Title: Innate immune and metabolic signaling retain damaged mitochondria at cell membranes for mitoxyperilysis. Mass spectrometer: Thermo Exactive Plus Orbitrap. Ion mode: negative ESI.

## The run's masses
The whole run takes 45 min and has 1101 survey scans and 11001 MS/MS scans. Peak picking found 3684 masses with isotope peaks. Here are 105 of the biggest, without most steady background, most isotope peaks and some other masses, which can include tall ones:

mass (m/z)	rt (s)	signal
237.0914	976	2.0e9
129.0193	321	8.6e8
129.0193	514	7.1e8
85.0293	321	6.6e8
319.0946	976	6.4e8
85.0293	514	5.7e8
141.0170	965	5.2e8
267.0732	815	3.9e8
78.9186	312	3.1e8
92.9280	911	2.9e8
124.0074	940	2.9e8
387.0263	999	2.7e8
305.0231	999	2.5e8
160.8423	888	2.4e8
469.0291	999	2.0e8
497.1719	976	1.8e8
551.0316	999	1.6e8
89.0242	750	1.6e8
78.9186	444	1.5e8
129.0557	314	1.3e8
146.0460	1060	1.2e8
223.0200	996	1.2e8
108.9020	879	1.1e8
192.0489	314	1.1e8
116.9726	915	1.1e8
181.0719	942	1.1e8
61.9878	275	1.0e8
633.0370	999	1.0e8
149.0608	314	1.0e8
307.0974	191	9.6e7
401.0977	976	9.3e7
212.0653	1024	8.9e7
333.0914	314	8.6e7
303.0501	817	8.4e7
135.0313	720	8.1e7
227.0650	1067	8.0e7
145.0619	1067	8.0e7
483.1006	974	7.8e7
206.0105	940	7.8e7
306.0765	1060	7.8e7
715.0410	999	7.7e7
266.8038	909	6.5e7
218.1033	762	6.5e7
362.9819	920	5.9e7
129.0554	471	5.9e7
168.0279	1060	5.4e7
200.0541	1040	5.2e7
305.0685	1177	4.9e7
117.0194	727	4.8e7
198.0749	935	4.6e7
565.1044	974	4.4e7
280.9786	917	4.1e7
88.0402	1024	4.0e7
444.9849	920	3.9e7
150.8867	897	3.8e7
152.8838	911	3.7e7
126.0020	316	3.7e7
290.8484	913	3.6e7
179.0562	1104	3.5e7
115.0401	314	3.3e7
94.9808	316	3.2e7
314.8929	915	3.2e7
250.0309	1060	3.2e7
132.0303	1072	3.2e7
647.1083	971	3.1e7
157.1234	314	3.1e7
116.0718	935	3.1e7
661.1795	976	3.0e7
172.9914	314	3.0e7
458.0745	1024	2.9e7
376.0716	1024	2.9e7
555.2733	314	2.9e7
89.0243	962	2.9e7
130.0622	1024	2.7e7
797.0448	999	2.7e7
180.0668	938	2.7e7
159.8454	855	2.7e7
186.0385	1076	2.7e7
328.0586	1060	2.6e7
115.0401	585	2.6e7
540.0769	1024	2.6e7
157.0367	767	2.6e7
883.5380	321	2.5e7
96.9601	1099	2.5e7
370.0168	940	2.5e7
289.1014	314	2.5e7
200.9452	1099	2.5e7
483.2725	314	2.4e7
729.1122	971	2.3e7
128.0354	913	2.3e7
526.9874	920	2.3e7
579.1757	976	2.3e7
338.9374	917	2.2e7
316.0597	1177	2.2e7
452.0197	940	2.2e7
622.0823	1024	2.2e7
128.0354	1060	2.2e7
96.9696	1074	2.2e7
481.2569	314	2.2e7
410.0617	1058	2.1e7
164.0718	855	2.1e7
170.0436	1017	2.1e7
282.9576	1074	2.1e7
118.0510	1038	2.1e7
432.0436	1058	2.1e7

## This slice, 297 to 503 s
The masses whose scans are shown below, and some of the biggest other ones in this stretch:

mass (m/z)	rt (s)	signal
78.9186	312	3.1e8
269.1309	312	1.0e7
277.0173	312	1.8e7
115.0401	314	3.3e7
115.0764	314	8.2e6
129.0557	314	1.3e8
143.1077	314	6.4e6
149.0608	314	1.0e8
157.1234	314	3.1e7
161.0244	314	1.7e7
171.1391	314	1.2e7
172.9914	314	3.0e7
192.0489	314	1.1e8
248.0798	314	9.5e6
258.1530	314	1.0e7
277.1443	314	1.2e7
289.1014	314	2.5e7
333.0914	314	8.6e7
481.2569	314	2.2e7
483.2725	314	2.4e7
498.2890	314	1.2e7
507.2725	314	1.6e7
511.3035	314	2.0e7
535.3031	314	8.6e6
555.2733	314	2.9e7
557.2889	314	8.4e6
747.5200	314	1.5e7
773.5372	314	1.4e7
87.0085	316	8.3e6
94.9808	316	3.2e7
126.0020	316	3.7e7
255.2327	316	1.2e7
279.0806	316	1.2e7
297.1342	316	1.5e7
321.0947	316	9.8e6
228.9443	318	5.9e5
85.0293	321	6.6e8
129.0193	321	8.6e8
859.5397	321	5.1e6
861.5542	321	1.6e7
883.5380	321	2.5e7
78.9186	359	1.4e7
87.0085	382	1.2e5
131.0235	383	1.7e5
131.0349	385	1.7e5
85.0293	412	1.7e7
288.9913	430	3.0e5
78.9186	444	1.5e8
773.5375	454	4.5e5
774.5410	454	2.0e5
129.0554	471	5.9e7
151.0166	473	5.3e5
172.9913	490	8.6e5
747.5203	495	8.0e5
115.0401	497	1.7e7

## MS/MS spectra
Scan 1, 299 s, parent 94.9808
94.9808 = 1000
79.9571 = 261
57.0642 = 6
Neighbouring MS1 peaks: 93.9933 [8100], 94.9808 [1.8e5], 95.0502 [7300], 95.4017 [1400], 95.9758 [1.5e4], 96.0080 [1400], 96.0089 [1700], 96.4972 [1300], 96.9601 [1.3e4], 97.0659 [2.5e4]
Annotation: Ion formula probably CH3O3S-. Confidence 0.73. Likely class: Organic sulfonic acids and derivatives.
Structure candidates for CH4O3S [M-H]-, most likely first:
  Methanesulfonic acid, CS(=O)(=O)O, p=0.16
  not listed, p=0.84

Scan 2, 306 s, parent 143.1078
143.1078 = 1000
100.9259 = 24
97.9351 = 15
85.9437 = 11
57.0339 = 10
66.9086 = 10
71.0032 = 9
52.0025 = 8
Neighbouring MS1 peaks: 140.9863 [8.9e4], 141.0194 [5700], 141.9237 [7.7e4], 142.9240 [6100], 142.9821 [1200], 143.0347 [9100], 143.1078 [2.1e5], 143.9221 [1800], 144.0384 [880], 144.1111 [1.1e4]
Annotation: Ion formula probably C8H15O2-.

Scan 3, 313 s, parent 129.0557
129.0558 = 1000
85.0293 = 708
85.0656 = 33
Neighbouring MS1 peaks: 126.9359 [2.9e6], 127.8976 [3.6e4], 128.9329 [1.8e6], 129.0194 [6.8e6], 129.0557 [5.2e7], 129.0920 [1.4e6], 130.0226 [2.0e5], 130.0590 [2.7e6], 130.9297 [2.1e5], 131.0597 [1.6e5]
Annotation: Ion formula C6H9O3-; adduct and structure open. Confidence 1.00.
Peak assignments:
  129.0558 C6H9O3- precursor
  85.0656 C5H9O- (CO2 lost)
  85.0293 C4H5O2- (C2H4O lost)

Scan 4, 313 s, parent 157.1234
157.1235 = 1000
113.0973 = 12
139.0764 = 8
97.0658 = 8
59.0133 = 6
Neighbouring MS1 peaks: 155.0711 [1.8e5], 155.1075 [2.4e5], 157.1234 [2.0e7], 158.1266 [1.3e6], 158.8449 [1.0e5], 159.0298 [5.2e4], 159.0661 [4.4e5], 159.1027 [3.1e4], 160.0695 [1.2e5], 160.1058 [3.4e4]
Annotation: Ion C9H17O2-, likely [M-H]- of C9H18O2; structure open. Confidence 1.00.
Structure candidates for C9H18O2 [M-H]-, most likely first:
  Heptyl acetate, CCCCCCCOC(C)=O, p=0.10
  7-methyloctanoic acid, CC(C)CCCCCC(=O)O, p=0.04
  Perlargonic acid, CCCCCCCCC(=O)O, p=0.04
  not listed, p=0.82
Peak assignments:
  157.1235 C9H17O2- precursor
  113.0973 C7H13O- (C2H4O lost)
  97.0658 C6H9O- (C3H8O lost)
  59.0133 C2H3O2- (C7H14 lost)

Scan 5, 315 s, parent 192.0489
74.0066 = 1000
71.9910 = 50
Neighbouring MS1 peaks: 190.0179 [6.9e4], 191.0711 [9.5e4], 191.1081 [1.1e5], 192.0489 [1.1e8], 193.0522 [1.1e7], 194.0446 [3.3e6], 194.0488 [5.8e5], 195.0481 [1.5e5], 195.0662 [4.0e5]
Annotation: Ion C10H10NOS-, likely [M-H]- of C10H11NOS; structure open. Confidence 0.97. Likely class: Benzene and substituted derivatives.
Structure candidates for C10H11NOS [M-H]-, most likely first:
  N-ethanethioyl-2-phenylacetamide, CC(=S)NC(=O)Cc1ccccc1, p=0.20
  O=C(Cc1ccccc1)NC=CS (in silico), p=0.10
  not listed, p=0.70
Peak assignments:
  74.0066 C2H4NS-
  71.9910 C2H2NS-

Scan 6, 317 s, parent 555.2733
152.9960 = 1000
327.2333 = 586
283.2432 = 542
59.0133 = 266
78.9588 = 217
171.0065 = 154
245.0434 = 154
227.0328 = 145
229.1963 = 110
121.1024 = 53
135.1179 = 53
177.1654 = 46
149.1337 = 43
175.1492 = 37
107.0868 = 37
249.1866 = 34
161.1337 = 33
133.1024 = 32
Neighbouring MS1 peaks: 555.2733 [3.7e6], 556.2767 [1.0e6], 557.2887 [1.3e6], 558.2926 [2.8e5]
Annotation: lysophosphatidylglycerol; LPG 22:6; C28H45O9P; [M-H]-.
Peak assignments:
  327.2333 C22H31O2-
  283.2432 C21H31-
  245.0434 C6H14O8P-
  229.1963 C17H25-
  227.0328 C6H12O7P-
  177.1654 C13H21-
  171.0065 C3H8O6P-
  152.9960 C3H6O5P-
  149.1337 C11H17-
  135.1179 C10H15-
  121.1024 C9H13-
  78.9588 O3P-
  59.0133 C2H3O2-

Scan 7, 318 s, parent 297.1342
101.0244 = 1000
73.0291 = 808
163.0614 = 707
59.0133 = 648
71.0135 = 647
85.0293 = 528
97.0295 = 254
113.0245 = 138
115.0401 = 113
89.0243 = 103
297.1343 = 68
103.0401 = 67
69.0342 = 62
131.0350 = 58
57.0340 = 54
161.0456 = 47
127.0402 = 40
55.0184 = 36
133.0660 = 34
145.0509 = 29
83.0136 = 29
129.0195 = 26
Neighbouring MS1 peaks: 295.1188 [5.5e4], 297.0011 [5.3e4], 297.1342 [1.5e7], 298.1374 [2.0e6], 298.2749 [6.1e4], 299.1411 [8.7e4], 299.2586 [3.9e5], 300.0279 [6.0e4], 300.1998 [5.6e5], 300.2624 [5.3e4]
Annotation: Ion C15H21O6-, likely [M-H]- of C15H22O6; structure open. Confidence 0.99.
Peak assignments:
  297.1343 C15H21O6- precursor
  163.0614 C6H11O5-
  161.0456 C6H9O5-
  131.0350 C5H7O4-
  127.0402 C6H7O3-
  115.0401 C5H7O3-
  113.0245 C5H5O3-
  103.0401 C4H7O3-
  101.0244 C4H5O3-
  97.0295 C5H5O2-
  89.0243 C3H5O3-
  85.0293 C4H5O2-
  73.0291 C3H5O2-
  71.0135 C3H3O2-
  69.0342 C4H5O-
  59.0133 C2H3O2-
  57.0340 C3H5O-

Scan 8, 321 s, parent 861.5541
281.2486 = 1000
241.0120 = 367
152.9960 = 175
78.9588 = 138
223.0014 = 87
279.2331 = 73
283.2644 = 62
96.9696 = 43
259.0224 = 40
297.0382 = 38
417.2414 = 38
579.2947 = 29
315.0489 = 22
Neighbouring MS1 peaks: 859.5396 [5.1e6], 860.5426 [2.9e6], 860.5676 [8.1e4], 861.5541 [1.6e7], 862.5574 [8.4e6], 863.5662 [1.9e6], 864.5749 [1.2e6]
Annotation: Fragments are those of a phosphatidylinositol. Mass fits PI 18:1_18:1, C45H83O13P, as [M-H]-. Double-bond positions are not determined.
Peak assignments:
  283.2644 C18H35O2-
  281.2486 C18H33O2-
  279.2331 C18H31O2-
  241.0120 C6H10O8P-
  223.0014 C6H8O7P-
  152.9960 C3H6O5P-
  96.9696 H2O4P-
  78.9588 O3P-

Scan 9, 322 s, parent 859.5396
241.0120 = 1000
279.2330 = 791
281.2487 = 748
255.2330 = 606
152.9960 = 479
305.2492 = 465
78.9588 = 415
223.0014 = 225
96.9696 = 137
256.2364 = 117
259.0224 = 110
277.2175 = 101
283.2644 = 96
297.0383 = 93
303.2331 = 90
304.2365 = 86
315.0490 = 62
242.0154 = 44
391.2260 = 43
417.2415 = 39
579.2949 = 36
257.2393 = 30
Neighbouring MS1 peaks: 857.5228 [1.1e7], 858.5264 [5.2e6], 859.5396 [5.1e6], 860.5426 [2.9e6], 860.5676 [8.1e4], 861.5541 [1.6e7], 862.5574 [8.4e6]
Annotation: Level 3: PI 36:3 | C45H81O13P | [M-H]-. Sum composition; the individual chains are not resolved.
Peak assignments:
  391.2260 C19H36O6P-
  315.0490 C9H16O10P-
  305.2492 C20H33O2-
  303.2331 C20H31O2-
  297.0383 C9H14O9P-
  283.2644 C18H35O2-
  281.2487 C18H33O2-
  279.2330 C18H31O2-
  277.2175 C18H29O2-
  259.0224 C6H12O9P-
  255.2330 C16H31O2-
  241.0120 C6H10O8P-
  223.0014 C6H8O7P-
  152.9960 C3H6O5P-
  96.9696 H2O4P-
  78.9588 O3P-

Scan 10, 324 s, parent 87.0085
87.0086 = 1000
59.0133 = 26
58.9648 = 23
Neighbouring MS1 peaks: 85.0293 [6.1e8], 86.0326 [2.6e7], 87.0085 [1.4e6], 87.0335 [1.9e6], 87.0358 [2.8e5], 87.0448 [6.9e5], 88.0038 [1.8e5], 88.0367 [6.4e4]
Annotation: Ion formula C3H3O3-; adduct and structure open. Possibly formed in the source. Confidence 0.98.
Peak assignments:
  87.0086 C3H3O3- precursor
  59.0133 C2H3O2- (CO lost)

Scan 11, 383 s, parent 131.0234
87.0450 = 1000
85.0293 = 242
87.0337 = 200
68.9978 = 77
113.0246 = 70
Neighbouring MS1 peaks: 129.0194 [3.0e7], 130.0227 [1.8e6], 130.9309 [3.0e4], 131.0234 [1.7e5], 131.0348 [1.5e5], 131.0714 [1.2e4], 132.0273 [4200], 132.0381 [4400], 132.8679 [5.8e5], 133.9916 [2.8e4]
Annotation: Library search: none. No confident formula. By mass alone: 85.0293 C4H5O2-. The spectrum may be mixed.

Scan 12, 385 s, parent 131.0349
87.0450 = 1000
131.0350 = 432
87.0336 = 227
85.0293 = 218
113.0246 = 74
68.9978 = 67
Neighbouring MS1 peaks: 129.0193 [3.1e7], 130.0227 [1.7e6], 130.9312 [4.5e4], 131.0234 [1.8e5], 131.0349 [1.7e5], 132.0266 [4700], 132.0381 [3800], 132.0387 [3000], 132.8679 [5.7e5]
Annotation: Ion formula C5H7O4-; adduct and structure open. Confidence 1.00.
Peak assignments:
  131.0350 C5H7O4- precursor
  113.0246 C5H5O3- (H2O lost)
  87.0450 C4H7O2- (CO2 lost)
  85.0293 C4H5O2- (CH2O2 lost)
  68.9978 C3HO2- (C2H6O2 lost)

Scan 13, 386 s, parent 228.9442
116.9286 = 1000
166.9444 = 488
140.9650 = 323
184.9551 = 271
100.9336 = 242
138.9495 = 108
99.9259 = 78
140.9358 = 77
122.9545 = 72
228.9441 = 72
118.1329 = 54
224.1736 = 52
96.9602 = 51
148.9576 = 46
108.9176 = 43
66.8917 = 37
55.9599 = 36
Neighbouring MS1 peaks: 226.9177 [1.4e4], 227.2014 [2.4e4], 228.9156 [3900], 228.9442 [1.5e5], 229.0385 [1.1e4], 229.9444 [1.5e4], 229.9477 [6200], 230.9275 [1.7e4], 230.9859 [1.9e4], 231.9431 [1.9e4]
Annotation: Reads as inorganic or metal-containing ion. Confidence 0.80.

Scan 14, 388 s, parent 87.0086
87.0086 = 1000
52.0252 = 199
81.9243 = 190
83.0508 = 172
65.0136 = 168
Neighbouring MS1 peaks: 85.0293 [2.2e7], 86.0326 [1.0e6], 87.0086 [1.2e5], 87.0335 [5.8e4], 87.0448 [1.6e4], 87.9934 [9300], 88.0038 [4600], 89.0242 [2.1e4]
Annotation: Ion formula probably C3H3O3-.

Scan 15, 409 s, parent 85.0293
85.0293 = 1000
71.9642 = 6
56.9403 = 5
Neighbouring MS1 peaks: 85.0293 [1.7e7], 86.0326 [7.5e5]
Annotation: Ion formula C4H5O2-; adduct and structure open. This ion alone may not settle the call.

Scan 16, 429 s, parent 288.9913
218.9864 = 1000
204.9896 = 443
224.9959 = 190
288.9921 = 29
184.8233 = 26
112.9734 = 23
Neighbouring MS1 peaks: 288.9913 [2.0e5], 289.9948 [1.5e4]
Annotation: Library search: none. Formula candidates: C10H4F3N2O3S- 0.29.

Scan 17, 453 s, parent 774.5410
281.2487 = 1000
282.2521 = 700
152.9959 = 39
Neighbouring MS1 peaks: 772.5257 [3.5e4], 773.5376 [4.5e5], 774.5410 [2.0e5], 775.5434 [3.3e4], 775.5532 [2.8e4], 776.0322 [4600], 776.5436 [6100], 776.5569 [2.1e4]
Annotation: Ion formula probably C42H78O10P-.

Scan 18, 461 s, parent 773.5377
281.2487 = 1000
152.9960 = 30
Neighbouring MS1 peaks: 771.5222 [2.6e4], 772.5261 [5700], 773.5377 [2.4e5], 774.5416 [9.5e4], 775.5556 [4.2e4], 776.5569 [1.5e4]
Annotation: Ion C42H78O10P-, likely [M-H]- of C42H79O10P; structure open. Confidence 0.93. Likely class: Glycerophospholipids.
Peak assignments:
  281.2487 C18H33O2-

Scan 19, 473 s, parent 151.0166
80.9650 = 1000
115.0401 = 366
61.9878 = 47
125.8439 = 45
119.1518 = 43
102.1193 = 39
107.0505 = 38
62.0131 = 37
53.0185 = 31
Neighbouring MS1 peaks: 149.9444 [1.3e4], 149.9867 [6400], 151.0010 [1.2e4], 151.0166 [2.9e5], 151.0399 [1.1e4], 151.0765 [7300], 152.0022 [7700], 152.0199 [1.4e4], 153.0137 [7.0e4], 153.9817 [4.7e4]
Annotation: Ion formula probably C5H8ClO3-. Some main peaks are unassigned, so the spectrum may be mixed.

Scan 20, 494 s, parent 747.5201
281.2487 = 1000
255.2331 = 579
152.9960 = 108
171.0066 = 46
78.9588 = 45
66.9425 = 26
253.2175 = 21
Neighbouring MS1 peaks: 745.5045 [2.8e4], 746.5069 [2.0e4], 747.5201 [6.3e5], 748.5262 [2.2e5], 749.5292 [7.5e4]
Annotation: Level 3: PG 16:0_18:1 | C40H77O10P | [M-H]-.
Peak assignments:
  281.2487 C18H33O2-
  255.2331 C16H31O2-
  171.0066 C3H8O6P-
  152.9960 C3H6O5P-
  78.9588 O3P-

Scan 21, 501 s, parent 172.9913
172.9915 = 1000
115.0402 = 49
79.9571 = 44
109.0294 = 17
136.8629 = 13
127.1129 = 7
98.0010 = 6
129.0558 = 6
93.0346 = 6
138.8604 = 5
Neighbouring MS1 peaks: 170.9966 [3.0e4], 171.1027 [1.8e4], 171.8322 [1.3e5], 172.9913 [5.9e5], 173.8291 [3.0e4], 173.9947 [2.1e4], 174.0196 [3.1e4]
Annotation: Ion formula C6H5O4S-; adduct and structure open. A better scan would help confirm this.

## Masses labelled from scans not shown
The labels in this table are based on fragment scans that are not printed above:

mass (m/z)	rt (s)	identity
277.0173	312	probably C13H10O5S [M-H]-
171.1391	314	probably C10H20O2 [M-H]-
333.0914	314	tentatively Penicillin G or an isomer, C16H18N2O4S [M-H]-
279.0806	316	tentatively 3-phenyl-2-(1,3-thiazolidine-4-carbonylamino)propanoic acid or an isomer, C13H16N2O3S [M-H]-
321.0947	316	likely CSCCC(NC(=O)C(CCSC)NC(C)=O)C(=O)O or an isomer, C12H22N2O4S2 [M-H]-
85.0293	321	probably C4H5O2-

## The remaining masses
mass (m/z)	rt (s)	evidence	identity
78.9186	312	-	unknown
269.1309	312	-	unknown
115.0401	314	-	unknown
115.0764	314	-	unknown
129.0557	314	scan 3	C6H9O3-
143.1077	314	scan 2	tentatively C8H15O2-
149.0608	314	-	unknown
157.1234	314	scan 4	probably C9H18O2 [M-H]-
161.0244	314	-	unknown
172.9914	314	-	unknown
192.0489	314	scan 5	probably C10H11NOS [M-H]-
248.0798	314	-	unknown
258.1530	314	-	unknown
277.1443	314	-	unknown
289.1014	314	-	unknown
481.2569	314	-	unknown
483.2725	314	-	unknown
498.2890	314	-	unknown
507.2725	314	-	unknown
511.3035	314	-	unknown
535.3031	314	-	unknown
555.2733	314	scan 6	LPG 22:6, C28H45O9P [M-H]-
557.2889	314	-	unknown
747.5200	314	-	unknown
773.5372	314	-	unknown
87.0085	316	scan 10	probably C3H3O3-
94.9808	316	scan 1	tentatively CH3O3S-
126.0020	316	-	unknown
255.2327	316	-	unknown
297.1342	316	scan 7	probably C15H22O6 [M-H]-
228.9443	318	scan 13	probably an inorganic or metal-containing ion
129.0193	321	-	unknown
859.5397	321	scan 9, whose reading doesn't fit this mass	unknown
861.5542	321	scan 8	PI 18:1_18:1, C45H83O13P [M-H]-
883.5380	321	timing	probably [M+Na-2H]- of the molecule that gives 861.5542 (PI 18:1_18:1)
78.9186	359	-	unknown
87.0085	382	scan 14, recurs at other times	tentatively C3H3O3- (perhaps background, or a peak's tail)
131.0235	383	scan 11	unknown
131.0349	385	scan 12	C5H7O4-
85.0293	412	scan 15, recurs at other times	probably C4H5O2- (perhaps background, or a peak's tail)
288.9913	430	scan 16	unknown
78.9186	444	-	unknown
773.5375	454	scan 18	probably C42H79O10P [M-H]-
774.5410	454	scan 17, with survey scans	probably an isotope peak of 773.5375
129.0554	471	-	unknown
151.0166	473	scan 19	tentatively C5H8ClO3- (the spectrum may be mixed)
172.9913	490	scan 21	probably C6H5O4S-
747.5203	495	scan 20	PG 16:0_18:1 or its isomer BMP, C40H77O10P [M-H]-
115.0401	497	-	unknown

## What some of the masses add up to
- At 321 s, 2 masses probably come from one molecule, PI 18:1_18:1 (C45H83O13P): 861.5542 [M-H]- and 883.5380 [M+Na-2H]-.